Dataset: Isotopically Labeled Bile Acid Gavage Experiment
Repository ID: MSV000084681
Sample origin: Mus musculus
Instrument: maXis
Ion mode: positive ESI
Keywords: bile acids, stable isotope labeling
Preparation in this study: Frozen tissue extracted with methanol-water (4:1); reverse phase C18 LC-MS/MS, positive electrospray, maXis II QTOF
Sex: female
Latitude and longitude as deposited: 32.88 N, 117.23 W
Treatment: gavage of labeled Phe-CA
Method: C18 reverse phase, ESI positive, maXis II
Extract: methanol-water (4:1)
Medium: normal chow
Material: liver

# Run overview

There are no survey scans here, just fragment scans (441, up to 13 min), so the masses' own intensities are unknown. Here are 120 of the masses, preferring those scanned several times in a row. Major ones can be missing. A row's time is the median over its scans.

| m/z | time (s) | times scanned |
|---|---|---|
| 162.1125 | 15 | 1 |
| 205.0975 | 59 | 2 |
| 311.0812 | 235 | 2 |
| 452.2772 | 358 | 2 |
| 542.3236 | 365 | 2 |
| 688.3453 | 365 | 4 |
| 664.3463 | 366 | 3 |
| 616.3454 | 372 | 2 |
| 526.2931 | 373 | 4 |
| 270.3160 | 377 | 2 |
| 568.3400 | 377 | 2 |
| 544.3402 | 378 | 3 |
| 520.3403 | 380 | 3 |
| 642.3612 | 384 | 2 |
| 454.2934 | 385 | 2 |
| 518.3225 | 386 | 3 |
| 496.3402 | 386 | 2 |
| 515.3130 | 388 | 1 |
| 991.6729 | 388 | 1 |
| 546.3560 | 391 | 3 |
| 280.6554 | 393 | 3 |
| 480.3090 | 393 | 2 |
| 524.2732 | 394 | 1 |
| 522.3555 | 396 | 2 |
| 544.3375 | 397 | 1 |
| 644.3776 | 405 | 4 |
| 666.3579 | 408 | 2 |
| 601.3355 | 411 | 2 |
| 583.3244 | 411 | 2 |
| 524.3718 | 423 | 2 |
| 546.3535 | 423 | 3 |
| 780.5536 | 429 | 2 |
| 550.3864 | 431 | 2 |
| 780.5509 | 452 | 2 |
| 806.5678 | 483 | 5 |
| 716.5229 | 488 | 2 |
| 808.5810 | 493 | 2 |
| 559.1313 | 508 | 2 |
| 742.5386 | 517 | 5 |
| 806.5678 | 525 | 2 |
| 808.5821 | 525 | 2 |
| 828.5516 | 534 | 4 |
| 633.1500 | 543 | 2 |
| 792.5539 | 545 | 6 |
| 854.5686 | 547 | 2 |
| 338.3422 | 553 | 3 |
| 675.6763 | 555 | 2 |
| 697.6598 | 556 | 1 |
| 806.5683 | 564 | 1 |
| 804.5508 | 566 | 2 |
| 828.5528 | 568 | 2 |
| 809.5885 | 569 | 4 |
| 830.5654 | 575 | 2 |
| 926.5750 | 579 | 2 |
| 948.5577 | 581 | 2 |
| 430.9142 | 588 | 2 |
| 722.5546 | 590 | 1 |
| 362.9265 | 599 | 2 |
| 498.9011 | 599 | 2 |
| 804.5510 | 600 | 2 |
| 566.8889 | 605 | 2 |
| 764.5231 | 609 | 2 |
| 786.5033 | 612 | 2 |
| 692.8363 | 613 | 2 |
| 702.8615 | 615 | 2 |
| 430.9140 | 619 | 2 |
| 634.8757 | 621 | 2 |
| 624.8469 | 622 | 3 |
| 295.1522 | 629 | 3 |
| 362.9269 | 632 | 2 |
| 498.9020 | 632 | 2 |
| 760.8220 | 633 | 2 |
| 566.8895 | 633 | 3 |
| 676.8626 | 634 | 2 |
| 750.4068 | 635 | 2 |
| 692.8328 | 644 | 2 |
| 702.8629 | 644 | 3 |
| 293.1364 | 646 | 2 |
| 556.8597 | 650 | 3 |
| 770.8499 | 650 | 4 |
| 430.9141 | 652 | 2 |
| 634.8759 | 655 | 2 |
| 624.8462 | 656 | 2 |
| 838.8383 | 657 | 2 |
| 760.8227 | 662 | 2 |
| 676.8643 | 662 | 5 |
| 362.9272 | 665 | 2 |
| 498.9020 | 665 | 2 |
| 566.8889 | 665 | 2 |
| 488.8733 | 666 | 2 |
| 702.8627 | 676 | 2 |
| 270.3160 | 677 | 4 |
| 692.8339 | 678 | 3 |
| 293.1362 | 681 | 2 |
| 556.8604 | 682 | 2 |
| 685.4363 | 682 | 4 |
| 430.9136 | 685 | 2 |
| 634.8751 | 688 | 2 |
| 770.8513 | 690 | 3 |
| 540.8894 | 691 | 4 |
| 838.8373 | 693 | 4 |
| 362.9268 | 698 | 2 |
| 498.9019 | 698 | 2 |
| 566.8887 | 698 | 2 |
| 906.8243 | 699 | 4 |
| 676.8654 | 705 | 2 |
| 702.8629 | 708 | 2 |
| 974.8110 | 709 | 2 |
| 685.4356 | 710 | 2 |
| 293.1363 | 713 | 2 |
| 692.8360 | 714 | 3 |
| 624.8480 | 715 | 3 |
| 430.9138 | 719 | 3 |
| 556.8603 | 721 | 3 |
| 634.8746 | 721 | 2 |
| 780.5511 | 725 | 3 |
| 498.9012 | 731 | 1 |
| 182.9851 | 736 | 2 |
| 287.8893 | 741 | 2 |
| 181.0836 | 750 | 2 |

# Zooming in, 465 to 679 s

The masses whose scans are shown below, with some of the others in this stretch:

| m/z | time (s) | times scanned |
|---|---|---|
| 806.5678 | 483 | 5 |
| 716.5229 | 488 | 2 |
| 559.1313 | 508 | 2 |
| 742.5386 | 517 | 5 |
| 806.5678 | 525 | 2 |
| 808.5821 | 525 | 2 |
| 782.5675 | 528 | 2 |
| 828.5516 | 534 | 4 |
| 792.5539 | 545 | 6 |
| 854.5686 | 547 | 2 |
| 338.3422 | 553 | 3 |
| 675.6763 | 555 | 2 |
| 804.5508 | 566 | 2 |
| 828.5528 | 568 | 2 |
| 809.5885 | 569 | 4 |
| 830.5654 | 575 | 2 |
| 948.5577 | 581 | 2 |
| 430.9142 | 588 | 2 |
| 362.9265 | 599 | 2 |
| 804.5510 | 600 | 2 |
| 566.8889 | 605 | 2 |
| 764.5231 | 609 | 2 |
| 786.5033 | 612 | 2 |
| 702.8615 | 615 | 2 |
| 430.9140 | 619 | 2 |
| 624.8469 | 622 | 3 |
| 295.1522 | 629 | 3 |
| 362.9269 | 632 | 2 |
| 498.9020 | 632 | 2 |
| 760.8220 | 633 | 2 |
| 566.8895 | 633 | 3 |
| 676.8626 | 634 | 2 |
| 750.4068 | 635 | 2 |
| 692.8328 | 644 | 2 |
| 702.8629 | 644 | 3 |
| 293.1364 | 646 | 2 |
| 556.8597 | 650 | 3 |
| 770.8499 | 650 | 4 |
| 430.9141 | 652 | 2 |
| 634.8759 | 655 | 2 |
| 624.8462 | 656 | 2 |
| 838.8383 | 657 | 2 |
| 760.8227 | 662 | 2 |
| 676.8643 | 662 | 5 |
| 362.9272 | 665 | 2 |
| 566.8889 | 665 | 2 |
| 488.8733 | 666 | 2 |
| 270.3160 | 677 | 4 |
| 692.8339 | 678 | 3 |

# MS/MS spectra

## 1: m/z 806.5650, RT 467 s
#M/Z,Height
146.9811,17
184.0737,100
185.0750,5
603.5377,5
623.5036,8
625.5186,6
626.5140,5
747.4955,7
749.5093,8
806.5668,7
C46H81NO8P+; most likely C46H80NO8P as [M+H]+. No structure assigned. (p = 0.93).
Fragment ions: m/z 747.4955 C43H72O8P+ (loss of C3H9N) | m/z 603.5377 C39H71O4+ | m/z 184.0737 C5H15NO4P+

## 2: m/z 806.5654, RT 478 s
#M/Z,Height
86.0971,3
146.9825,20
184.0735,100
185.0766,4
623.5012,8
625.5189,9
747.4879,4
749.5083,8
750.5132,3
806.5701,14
C46H81NO8P+; most likely C46H80NO8P as [M+H]+. No structure assigned. (p = 0.94).
Fragment ions: m/z 806.5701 C46H81NO8P+ precursor | m/z 623.5012 C34H72O7P+ (loss of C12H9NO) | m/z 184.0735 C5H15NO4P+

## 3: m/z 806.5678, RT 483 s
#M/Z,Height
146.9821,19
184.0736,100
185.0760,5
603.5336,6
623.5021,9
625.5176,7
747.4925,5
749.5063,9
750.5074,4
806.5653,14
C46H81NO8P+; most likely C46H80NO8P as [M+H]+. No structure assigned. (p = 0.94).
Fragment ions: m/z 806.5653 C46H81NO8P+ precursor | m/z 603.5336 C39H71O4+ | m/z 184.0736 C5H15NO4P+

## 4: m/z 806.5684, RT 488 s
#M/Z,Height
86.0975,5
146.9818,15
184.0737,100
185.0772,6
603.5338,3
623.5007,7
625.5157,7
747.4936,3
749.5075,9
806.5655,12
C46H81NO8P+; most likely C46H80NO8P as [M+H]+. No structure assigned. (p = 0.95).
Fragment ions: m/z 806.5655 C46H81NO8P+ precursor | m/z 625.5157 C34H74O7P+ (loss of C12H7NO) | m/z 623.5007 C34H72O7P+ (loss of C12H9NO) | m/z 184.0737 C5H15NO4P+ | m/z 86.0975 C5H12N+

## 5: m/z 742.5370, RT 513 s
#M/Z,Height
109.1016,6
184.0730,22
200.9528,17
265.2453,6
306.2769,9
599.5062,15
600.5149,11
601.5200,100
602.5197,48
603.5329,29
The ion is C41H77NO8P+. (p = 0.99). Class: Glycerophospholipids.
Fragment ions: m/z 601.5200 C39H69O4+ (loss of C2H8NO4P) | m/z 600.5149 C35H71NO4P+ (loss of C6H6O4) | m/z 599.5062 C39H67O4+ | m/z 184.0730 C5H15NO4P+ | m/z 109.1016 C8H13+

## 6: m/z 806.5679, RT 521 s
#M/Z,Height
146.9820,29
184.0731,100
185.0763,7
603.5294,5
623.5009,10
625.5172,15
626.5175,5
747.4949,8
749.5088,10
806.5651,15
C46H81NO8P+; most likely C46H80NO8P as [M+H]+. No structure assigned. (p = 0.94).
Fragment ions: m/z 747.4949 C43H72O8P+ (loss of C3H9N) | m/z 626.5175 C40H68NO4+ (loss of C6H13O4P) | m/z 625.5172 C34H74O7P+ (loss of C12H7NO) | m/z 623.5009 C34H72O7P+ (loss of C12H9NO) | m/z 184.0731 C5H15NO4P+

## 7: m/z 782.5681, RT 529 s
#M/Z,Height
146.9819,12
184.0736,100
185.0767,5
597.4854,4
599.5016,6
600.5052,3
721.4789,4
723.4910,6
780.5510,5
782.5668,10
The ion is C42H82NNaO8P+. (p = 0.97).
Fragment ions: m/z 782.5668 C42H82NNaO8P+ precursor | m/z 599.5016 C37H68NaO4+ (loss of C5H14NO4P) | m/z 146.9819 C2H5NaO4P+

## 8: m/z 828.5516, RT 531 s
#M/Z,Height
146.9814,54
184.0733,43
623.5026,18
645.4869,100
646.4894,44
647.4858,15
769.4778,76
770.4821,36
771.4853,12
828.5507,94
The ion is C46H80NNaO8P+. (p = 0.98).
Fragment ions: m/z 828.5507 C46H80NNaO8P+ precursor | m/z 769.4778 C43H71NaO8P+ (loss of C3H9N) | m/z 146.9814 C2H5NaO4P+

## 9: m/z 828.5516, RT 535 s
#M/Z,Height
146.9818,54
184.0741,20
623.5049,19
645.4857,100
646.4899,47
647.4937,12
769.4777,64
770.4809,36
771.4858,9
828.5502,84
The ion is C46H80NNaO8P+. (p = 0.98). Class: Glycerophospholipids.
Fragment ions: m/z 828.5502 C46H80NNaO8P+ precursor | m/z 769.4777 C43H71NaO8P+ (loss of C3H9N) | m/z 623.5049 C41H67O4+ | m/z 146.9818 C2H5NaO4P+

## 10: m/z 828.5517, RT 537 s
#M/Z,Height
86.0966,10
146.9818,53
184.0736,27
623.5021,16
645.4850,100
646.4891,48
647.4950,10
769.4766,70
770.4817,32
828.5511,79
The ion is C46H80NNaO8P+. (p = 0.98). Class: Glycerophospholipids.
Fragment ions: m/z 828.5511 C46H80NNaO8P+ precursor | m/z 769.4766 C43H71NaO8P+ (loss of C3H9N) | m/z 146.9818 C2H5NaO4P+ | m/z 86.0966 C5H12N+

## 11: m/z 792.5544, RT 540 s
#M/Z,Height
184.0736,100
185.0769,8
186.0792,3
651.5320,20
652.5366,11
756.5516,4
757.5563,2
The ion is C45H79NO8P+. (p = 0.97).
Fragment ions: m/z 184.0736 C5H15NO4P+

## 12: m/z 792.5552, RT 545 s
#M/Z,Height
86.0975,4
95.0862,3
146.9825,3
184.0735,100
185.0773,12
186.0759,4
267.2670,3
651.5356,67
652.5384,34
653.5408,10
The ion is C45H79NO8P+. (p = 0.97).
Fragment ions: m/z 651.5356 C43H71O4+ (loss of C2H8NO4P) | m/z 184.0735 C5H15NO4P+

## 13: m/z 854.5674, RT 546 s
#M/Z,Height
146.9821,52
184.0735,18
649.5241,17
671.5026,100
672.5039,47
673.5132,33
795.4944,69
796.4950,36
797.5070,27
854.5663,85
C48H82NNaO8P+; most likely C48H82NO8P as [M+Na]+. No structure assigned. (p = 0.94).
Fragment ions: m/z 854.5663 C48H82NNaO8P+ precursor | m/z 795.4944 C45H73NaO8P+ (loss of C3H9N) | m/z 146.9821 C2H5NaO4P+

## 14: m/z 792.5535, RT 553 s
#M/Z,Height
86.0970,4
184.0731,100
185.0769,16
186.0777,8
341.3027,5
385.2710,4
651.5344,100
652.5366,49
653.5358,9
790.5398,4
The ion is C45H79NO8P+. (p = 0.97).
Fragment ions: m/z 184.0731 C5H15NO4P+ | m/z 86.0970 C5H12N+

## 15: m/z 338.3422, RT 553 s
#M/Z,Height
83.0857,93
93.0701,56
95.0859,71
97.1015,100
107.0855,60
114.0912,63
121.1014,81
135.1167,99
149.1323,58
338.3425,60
The ion is C22H44NO+. (p = 1.00).
Fragment ions: m/z 338.3425 C22H44NO+ precursor | m/z 149.1323 C11H17+ | m/z 135.1167 C10H15+ | m/z 121.1014 C9H13+ | m/z 114.0912 C6H12NO+ | m/z 107.0855 C8H11+ | m/z 97.1015 C7H13+ | m/z 95.0859 C7H11+ | m/z 93.0701 C7H9+ | m/z 83.0857 C6H11+

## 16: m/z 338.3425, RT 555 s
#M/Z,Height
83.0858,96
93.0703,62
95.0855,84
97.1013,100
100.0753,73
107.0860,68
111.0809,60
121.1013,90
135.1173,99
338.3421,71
The ion is C22H44NO+. (p = 1.00).
Fragment ions: m/z 338.3421 C22H44NO+ precursor | m/z 135.1173 C10H15+ | m/z 121.1013 C9H13+ | m/z 111.0809 C7H11O+ | m/z 107.0860 C8H11+ | m/z 100.0753 C5H10NO+ | m/z 97.1013 C7H13+ | m/z 95.0855 C7H11+ | m/z 93.0703 C7H9+ | m/z 83.0858 C6H11+

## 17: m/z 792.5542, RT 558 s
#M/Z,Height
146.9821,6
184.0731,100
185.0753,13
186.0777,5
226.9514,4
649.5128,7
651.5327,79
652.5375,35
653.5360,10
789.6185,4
The ion is C45H79NO8P+. (p = 0.97).
Fragment ions: m/z 184.0731 C5H15NO4P+

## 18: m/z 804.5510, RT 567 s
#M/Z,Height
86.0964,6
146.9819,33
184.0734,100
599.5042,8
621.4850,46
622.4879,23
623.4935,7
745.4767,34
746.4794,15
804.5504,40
The ion is C44H80NNaO8P+. (p = 0.98). Class: Glycerophospholipids.
Fragment ions: m/z 804.5504 C44H80NNaO8P+ precursor | m/z 745.4767 C41H71NaO8P+ (loss of C3H9N) | m/z 146.9819 C2H5NaO4P+ | m/z 86.0964 C5H12N+

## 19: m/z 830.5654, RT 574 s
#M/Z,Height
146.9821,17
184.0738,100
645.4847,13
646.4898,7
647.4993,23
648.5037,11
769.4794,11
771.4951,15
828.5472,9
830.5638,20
The ion is C46H82NNaO8P+. (p = 0.94).
Fragment ions: m/z 830.5638 C46H82NNaO8P+ precursor | m/z 771.4951 C43H73NaO8P+ (loss of C3H9N) | m/z 647.4993 C34H73NaO7P+ (loss of C12H9NO) | m/z 146.9821 C2H5NaO4P+

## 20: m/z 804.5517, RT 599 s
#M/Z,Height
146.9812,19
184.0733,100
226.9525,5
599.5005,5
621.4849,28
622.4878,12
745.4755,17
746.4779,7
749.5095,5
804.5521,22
The ion is C44H80NNaO8P+. (p = 0.98).
Fragment ions: m/z 804.5521 C44H80NNaO8P+ precursor | m/z 749.5095 C41H75NaO8P+ (loss of C3H5N) | m/z 599.5005 C37H68NaO4+ | m/z 146.9812 C2H5NaO4P+

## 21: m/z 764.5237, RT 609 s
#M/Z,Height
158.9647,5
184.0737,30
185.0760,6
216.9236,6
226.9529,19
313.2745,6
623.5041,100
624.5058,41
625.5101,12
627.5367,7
The ion is C43H75NO8P+. (p = 0.97). Class: Glycerophospholipids.
Fragment ions: m/z 627.5367 C41H71O4+ (loss of C2H4NO4P) | m/z 623.5041 C41H67O4+ (loss of C2H8NO4P) | m/z 313.2745 C19H37O3+ | m/z 184.0737 C5H15NO4P+

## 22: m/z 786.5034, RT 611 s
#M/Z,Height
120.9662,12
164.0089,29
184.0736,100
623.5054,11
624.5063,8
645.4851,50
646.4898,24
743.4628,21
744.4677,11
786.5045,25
The ion is C43H74NNaO8P+. (p = 0.98). Class: Glycerophospholipids.
Fragment ions: m/z 786.5045 C43H74NNaO8P+ precursor | m/z 743.4628 C41H69NaO8P+ (loss of C2H5N) | m/z 623.5054 C41H67O4+ (loss of C2H7NNaO4P) | m/z 164.0089 C2H8NNaO4P+

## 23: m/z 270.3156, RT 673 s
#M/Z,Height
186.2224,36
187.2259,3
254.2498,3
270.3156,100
The ion is C18H40N+. (p = 0.99).
Fragment ions: m/z 270.3156 C18H40N+ precursor | m/z 186.2224 C12H28N+ (loss of C6H12)

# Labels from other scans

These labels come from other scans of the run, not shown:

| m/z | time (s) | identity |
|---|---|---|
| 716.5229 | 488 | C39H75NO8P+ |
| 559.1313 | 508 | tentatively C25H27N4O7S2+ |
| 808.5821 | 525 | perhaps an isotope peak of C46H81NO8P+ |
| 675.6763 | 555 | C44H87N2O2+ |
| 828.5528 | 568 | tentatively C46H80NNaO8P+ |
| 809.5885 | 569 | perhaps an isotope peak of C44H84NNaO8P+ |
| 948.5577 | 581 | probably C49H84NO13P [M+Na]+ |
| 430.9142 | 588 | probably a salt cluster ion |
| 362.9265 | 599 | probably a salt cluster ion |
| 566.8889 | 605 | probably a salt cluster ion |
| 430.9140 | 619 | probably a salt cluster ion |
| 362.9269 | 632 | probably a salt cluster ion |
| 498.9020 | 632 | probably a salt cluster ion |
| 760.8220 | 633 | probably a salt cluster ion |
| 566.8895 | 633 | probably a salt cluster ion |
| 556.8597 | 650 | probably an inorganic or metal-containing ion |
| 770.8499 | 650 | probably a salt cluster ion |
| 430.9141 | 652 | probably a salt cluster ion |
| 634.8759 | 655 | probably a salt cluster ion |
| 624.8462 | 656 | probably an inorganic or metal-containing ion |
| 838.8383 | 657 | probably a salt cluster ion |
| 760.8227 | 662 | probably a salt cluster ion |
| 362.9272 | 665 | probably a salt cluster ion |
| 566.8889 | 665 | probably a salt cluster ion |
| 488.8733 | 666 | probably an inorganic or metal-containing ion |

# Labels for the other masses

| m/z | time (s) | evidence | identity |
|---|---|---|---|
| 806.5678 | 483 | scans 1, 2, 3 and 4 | probably C46H80NO8P [M+H]+ |
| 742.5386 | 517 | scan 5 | C41H77NO8P+ |
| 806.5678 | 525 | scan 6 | probably C46H80NO8P [M+H]+ |
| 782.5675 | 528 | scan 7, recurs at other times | C42H82NNaO8P+ (perhaps background, or a peak's tail) |
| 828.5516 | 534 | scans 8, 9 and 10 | C46H80NNaO8P+ |
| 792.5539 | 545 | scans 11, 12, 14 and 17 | C45H79NO8P+ |
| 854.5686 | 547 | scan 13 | probably C48H82NO8P [M+Na]+ |
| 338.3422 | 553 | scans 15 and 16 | C22H44NO+ |
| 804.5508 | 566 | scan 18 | C44H80NNaO8P+ |
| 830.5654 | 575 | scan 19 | C46H82NNaO8P+ |
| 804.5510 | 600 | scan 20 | C44H80NNaO8P+ |
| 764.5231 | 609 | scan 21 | C43H75NO8P+ |
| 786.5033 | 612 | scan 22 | C43H74NNaO8P+ |
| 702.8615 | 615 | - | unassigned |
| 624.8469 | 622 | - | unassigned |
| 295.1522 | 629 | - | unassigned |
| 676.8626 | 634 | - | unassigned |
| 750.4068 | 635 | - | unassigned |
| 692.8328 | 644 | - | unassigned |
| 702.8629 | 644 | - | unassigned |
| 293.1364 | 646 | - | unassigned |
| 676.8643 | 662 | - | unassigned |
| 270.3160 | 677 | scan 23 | C18H40N+ |
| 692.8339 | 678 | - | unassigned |